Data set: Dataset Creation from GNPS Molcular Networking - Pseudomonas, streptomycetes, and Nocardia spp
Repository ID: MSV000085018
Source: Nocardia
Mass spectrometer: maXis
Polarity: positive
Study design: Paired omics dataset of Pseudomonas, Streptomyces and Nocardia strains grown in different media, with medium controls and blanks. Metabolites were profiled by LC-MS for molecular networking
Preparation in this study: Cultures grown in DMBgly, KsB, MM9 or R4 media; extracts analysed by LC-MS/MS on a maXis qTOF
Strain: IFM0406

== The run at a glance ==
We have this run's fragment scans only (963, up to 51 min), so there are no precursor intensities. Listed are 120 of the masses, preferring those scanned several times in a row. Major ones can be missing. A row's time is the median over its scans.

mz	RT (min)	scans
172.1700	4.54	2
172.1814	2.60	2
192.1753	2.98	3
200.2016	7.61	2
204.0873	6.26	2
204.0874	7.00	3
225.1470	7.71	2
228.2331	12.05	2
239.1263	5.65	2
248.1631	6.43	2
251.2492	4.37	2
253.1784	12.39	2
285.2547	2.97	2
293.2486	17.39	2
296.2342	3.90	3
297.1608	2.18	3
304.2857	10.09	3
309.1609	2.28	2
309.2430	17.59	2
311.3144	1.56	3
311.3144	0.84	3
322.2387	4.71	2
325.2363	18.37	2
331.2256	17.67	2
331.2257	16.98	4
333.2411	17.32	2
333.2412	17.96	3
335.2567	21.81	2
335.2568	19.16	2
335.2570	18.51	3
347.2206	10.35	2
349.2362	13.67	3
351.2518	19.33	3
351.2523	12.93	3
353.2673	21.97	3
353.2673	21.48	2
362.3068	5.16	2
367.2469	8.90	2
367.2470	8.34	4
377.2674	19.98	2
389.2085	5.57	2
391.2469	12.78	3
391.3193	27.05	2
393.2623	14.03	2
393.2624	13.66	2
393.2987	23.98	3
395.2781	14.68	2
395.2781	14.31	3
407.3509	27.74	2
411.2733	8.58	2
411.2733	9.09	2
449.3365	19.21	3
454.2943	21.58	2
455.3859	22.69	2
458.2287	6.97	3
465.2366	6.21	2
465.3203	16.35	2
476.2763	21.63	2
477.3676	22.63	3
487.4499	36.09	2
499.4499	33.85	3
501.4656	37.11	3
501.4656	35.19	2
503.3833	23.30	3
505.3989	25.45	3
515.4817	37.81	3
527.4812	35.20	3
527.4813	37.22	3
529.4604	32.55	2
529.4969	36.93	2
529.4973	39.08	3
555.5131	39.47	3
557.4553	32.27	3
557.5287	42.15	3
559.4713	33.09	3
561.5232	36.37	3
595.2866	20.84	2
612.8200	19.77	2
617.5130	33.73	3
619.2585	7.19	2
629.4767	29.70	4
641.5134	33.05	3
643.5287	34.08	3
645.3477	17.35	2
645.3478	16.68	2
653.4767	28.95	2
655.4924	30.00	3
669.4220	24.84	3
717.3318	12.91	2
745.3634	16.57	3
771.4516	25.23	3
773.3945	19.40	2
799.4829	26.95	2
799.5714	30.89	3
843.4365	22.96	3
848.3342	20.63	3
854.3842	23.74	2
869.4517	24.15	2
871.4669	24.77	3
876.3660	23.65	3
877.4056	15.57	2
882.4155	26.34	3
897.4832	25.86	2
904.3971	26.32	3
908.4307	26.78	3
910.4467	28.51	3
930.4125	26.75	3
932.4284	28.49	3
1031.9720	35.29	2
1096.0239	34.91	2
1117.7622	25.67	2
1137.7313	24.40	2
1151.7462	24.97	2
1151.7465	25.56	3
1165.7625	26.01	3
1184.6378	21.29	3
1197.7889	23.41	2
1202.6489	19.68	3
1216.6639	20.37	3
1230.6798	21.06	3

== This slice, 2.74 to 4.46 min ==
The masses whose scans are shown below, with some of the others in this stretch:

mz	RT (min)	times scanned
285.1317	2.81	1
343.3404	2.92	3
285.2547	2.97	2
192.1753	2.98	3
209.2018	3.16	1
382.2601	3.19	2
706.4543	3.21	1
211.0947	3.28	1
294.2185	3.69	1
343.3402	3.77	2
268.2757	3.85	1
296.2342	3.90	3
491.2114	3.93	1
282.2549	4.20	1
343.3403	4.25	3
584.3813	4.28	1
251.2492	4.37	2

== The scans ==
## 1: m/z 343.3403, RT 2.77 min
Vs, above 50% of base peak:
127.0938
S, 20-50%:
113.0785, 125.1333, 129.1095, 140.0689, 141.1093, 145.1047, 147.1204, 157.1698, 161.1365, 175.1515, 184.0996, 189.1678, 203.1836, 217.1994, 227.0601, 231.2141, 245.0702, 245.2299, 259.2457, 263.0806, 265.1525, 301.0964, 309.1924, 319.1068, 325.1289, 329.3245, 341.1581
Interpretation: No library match. No formula scored well. By mass alone: 125.1333 C9H17+.

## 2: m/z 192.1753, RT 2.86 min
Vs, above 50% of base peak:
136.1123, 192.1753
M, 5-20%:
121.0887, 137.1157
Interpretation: Ion formula C13H22N+; adduct and structure open. (p = 0.97).
Annotated peaks:
121.0887 C8H11N+•
136.1123 C9H14N+ (loss of C4H8)
192.1753 C13H22N+ precursor

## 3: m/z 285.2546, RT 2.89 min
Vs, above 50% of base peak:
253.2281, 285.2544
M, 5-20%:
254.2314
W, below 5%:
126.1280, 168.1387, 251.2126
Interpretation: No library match. Candidate ion formulas, none certain: C16H33N2O2+, score 0.14. Mass differences fit CH4O to 253.2281.

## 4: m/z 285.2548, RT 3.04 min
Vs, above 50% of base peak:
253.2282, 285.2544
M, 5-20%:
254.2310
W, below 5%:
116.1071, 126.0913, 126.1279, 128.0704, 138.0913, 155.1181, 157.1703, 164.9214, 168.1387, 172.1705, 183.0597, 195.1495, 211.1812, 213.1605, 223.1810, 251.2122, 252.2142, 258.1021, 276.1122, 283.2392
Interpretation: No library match. Candidate ion formulas, none certain: C16H33N2O2+, score 0.09. Mass differences fit CH4O to 253.2282.

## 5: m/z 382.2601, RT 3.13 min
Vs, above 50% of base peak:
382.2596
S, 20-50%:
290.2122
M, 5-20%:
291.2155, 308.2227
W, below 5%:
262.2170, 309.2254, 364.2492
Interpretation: Best ion formula, uncertain: C21H36NO5+. (p = 0.67).
Annotated peaks:
262.2170 C17H28NO+
290.2122 C18H28NO2+ (loss of C3H8O3)
308.2227 C18H30NO3+ (loss of C3H6O2)
364.2492 C21H34NO4+ (loss of H2O)
382.2596 C21H36NO5+ precursor
Ranked candidates for C21H35NO5 [M+H]+:
2,3-dihydroxypropyl 4-(11-hydroxyundecylamino)benzoate, O=C(OCC(O)CO)c1ccc(NCCCCCCCCCCCO)cc1, p=15%
none of these, p=85%

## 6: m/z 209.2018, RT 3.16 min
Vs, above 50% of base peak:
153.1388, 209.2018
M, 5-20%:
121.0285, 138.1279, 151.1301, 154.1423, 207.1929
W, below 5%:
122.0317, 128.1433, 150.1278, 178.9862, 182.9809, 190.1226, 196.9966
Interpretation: Best ion formula, uncertain: C13H25N2+. Another ion of the same compound would help confirm this. (p = 0.63).
Annotated peaks:
138.1279 C9H16N+ (loss of C4H9N)
150.1278 C10H16N+ (loss of C3H9N)
153.1388 C9H17N2+ (loss of C4H8)
209.2018 C13H25N2+ precursor

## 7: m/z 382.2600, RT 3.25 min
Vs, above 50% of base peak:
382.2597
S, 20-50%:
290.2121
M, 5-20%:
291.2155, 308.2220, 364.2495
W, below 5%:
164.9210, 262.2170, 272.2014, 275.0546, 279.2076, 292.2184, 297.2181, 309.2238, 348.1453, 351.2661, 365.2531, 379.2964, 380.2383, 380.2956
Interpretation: Best ion formula, uncertain: C21H36NO5+. (p = 0.67).
Annotated peaks:
290.2121 C18H28NO2+ (loss of C3H8O3)
308.2220 C18H30NO3+ (loss of C3H6O2)
364.2495 C21H34NO4+ (loss of H2O)
382.2597 C21H36NO5+ precursor
Ranked candidates for C21H35NO5 [M+H]+:
2,3-dihydroxypropyl 4-(11-hydroxyundecylamino)benzoate, O=C(OCC(O)CO)c1ccc(NCCCCCCCCCCCO)cc1, p=15%
none of these, p=85%

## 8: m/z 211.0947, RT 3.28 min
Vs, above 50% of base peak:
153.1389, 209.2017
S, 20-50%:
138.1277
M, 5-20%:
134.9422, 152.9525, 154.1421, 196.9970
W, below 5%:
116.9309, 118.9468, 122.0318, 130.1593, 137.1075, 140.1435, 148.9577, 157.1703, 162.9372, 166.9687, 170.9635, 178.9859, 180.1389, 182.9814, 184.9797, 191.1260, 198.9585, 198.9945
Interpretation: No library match. No formula scored well.

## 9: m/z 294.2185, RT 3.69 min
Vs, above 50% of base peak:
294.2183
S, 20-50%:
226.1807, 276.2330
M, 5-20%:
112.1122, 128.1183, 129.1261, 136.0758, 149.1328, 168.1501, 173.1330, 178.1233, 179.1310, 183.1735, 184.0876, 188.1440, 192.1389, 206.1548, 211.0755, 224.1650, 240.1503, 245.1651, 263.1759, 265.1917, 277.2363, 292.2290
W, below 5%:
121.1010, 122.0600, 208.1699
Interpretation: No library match. No formula scored well. Mass differences fit CH5N to 263.1759. By mass alone: 173.1330 C13H17+, 149.1328 C11H17+, 121.1010 C9H13+, 112.1122 C7H14N+.

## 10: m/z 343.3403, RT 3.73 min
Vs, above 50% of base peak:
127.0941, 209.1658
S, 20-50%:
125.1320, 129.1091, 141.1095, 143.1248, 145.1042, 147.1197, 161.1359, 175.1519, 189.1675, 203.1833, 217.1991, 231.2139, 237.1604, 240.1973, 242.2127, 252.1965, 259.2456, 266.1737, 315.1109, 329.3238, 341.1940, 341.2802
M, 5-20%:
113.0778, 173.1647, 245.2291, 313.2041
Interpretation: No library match. No formula scored well. By mass alone: 125.1320 C9H17+.

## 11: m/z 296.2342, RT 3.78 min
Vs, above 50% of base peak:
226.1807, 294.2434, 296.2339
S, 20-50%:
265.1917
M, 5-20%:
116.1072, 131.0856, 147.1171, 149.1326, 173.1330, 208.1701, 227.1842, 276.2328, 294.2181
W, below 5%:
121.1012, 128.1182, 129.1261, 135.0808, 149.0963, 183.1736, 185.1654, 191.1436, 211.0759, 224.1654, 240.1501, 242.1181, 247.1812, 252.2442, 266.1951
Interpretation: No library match. No formula scored well. Mass differences fit CH5N to 265.1917. By mass alone: 173.1330 C13H17+, 149.1326 C11H17+, 147.1171 C11H15+, 131.0856 C10H11+.

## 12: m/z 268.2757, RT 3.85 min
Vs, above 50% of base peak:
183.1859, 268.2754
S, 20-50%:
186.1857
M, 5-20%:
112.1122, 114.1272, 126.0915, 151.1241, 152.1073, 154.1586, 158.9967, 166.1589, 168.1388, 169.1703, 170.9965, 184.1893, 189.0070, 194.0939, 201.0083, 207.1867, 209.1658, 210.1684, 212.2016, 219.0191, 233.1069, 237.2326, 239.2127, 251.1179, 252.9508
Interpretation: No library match. No formula scored well. By mass alone: 169.1703 C10H21N2+, 166.1589 C11H20N+, 154.1586 C10H20N+, 114.1272 C7H16N+, 112.1122 C7H14N+.

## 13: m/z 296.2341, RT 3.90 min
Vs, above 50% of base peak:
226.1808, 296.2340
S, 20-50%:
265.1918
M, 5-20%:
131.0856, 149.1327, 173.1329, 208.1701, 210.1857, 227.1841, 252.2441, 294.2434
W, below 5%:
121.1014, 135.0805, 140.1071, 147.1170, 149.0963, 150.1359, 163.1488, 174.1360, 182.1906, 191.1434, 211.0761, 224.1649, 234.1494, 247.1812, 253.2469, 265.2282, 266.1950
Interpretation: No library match. No formula scored well. Mass differences fit CH5N to 265.1918, CO2 to 252.2441. By mass alone: 173.1329 C13H17+, 149.1327 C11H17+, 147.1170 C11H15+, 131.0856 C10H11+.

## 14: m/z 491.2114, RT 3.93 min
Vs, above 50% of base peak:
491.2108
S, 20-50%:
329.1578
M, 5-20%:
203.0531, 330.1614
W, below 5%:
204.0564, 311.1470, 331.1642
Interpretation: Ion C20H36NaO12+, likely [M+Na]+ of C20H36O12; structure open. (p = 0.96).
Annotated peaks:
203.0531 C6H12NaO6+
329.1578 C14H26NaO7+
491.2108 C20H36NaO12+ precursor

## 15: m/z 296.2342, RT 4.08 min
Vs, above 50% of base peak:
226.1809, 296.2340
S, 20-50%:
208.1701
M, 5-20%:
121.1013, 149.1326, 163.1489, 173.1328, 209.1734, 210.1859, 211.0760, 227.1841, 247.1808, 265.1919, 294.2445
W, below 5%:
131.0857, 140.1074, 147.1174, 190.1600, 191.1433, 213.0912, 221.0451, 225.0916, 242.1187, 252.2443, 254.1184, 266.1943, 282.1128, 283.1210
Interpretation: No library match. No formula scored well. Mass differences fit CH5N to 265.1919. By mass alone: 173.1328 C13H17+, 163.1489 C12H19+, 149.1326 C11H17+, 147.1174 C11H15+, 131.0857 C10H11+, 121.1013 C9H13+.

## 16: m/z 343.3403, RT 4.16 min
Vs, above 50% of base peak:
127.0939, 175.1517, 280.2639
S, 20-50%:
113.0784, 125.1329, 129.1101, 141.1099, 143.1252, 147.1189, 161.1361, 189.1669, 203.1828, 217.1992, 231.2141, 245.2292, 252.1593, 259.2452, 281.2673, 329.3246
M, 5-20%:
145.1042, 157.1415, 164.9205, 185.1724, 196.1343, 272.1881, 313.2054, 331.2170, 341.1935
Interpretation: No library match. No formula scored well. By mass alone: 125.1329 C9H17+.

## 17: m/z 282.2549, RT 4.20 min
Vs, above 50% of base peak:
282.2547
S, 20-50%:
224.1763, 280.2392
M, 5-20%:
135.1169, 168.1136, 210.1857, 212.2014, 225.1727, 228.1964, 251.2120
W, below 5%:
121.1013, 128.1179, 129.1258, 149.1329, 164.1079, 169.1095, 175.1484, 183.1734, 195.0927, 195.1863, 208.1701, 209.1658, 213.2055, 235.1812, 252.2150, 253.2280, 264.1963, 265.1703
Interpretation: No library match. No formula scored well. By mass alone: 135.1169 C10H15+, 128.1179 C6H14N3+, 121.1013 C9H13+.

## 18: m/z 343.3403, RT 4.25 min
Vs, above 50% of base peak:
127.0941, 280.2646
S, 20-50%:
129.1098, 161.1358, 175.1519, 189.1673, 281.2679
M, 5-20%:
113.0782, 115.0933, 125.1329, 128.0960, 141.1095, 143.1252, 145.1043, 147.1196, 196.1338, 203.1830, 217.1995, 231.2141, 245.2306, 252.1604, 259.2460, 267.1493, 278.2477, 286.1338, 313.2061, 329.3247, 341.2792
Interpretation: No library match. No formula scored well. By mass alone: 125.1329 C9H17+.

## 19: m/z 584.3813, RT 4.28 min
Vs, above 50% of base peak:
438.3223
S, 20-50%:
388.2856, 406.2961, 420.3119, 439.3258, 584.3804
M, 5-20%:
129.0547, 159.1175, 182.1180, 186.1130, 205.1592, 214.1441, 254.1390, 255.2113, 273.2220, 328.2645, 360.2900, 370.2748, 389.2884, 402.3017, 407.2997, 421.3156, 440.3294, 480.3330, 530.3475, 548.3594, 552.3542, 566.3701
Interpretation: Ion C31H54NO9+, likely [M+H]+ of C31H53NO9; structure open. (p = 0.96).
Annotated peaks:
129.0547 C6H9O3+
159.1175 C12H15+
182.1180 C10H16NO2+
186.1130 C9H16NO3+
205.1592 C14H21O+
214.1441 C11H20NO3+
254.1390 C13H20NO4+
255.2113 C19H27+
273.2220 C19H29O+
328.2645 C22H34NO+
360.2900 C23H38NO2+
388.2856 C24H38NO3+
402.3017 C25H40NO3+
406.2961 C24H40NO4+
420.3119 C25H42NO4+
438.3223 C25H44NO5+
480.3330 C27H46NO6+
530.3475 C31H48NO6+ (loss of 3 H2O)
548.3594 C31H50NO7+ (loss of 2 H2O)
552.3542 C30H50NO8+ (loss of CH4O)
566.3701 C31H52NO8+ (loss of H2O)
584.3804 C31H54NO9+ precursor

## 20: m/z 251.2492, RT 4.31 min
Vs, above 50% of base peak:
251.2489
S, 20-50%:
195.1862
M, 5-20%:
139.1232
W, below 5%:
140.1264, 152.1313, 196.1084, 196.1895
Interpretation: Best ion formula, uncertain: C16H31N2+. (p = 0.53).
Annotated peaks:
139.1232 C8H15N2+
195.1862 C12H23N2+ (loss of C4H8)
251.2489 C16H31N2+ precursor
Ranked candidates for C16H31N2 [M]+:
1,3-dibutyl-2-pentylimidazol-1-ium, CCCCCc1n(CCCC)cc[n+]1CCCC, p=13%
none of these, p=87%

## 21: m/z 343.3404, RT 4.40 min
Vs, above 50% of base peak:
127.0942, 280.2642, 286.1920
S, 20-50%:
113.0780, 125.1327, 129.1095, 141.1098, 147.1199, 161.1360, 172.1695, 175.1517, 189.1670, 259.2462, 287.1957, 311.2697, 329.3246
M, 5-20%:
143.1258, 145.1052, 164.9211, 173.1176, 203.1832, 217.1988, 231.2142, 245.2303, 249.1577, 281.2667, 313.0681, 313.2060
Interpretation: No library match. No formula scored well. By mass alone: 125.1327 C9H17+.

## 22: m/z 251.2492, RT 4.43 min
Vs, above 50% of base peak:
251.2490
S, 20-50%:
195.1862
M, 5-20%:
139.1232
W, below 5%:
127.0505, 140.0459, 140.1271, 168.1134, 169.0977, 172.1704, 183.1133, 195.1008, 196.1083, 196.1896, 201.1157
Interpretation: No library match. Candidate ion formulas, none certain: C16H31N2+, score 0.11. Mass differences fit C4H8 to 195.1862. By mass alone: 139.1232 C8H15N2+.

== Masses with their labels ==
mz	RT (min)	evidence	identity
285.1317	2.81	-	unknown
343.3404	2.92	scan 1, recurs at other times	unknown (perhaps background, or a peak's tail)
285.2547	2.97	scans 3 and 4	unknown
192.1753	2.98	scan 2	C13H22N+
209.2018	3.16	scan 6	tentatively C13H25N2+
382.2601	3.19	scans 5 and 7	tentatively C21H36NO5+
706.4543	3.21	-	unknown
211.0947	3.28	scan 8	unknown
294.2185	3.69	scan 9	unknown
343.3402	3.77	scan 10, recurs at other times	unknown (perhaps background, or a peak's tail)
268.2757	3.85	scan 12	unknown
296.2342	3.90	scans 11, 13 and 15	unknown
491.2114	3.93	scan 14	probably C20H36O12 [M+Na]+
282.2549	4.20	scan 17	unknown
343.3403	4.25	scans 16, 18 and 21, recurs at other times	unknown (perhaps background, or a peak's tail)
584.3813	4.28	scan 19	probably C31H53NO9 [M+H]+
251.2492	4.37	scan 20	tentatively C16H31N2+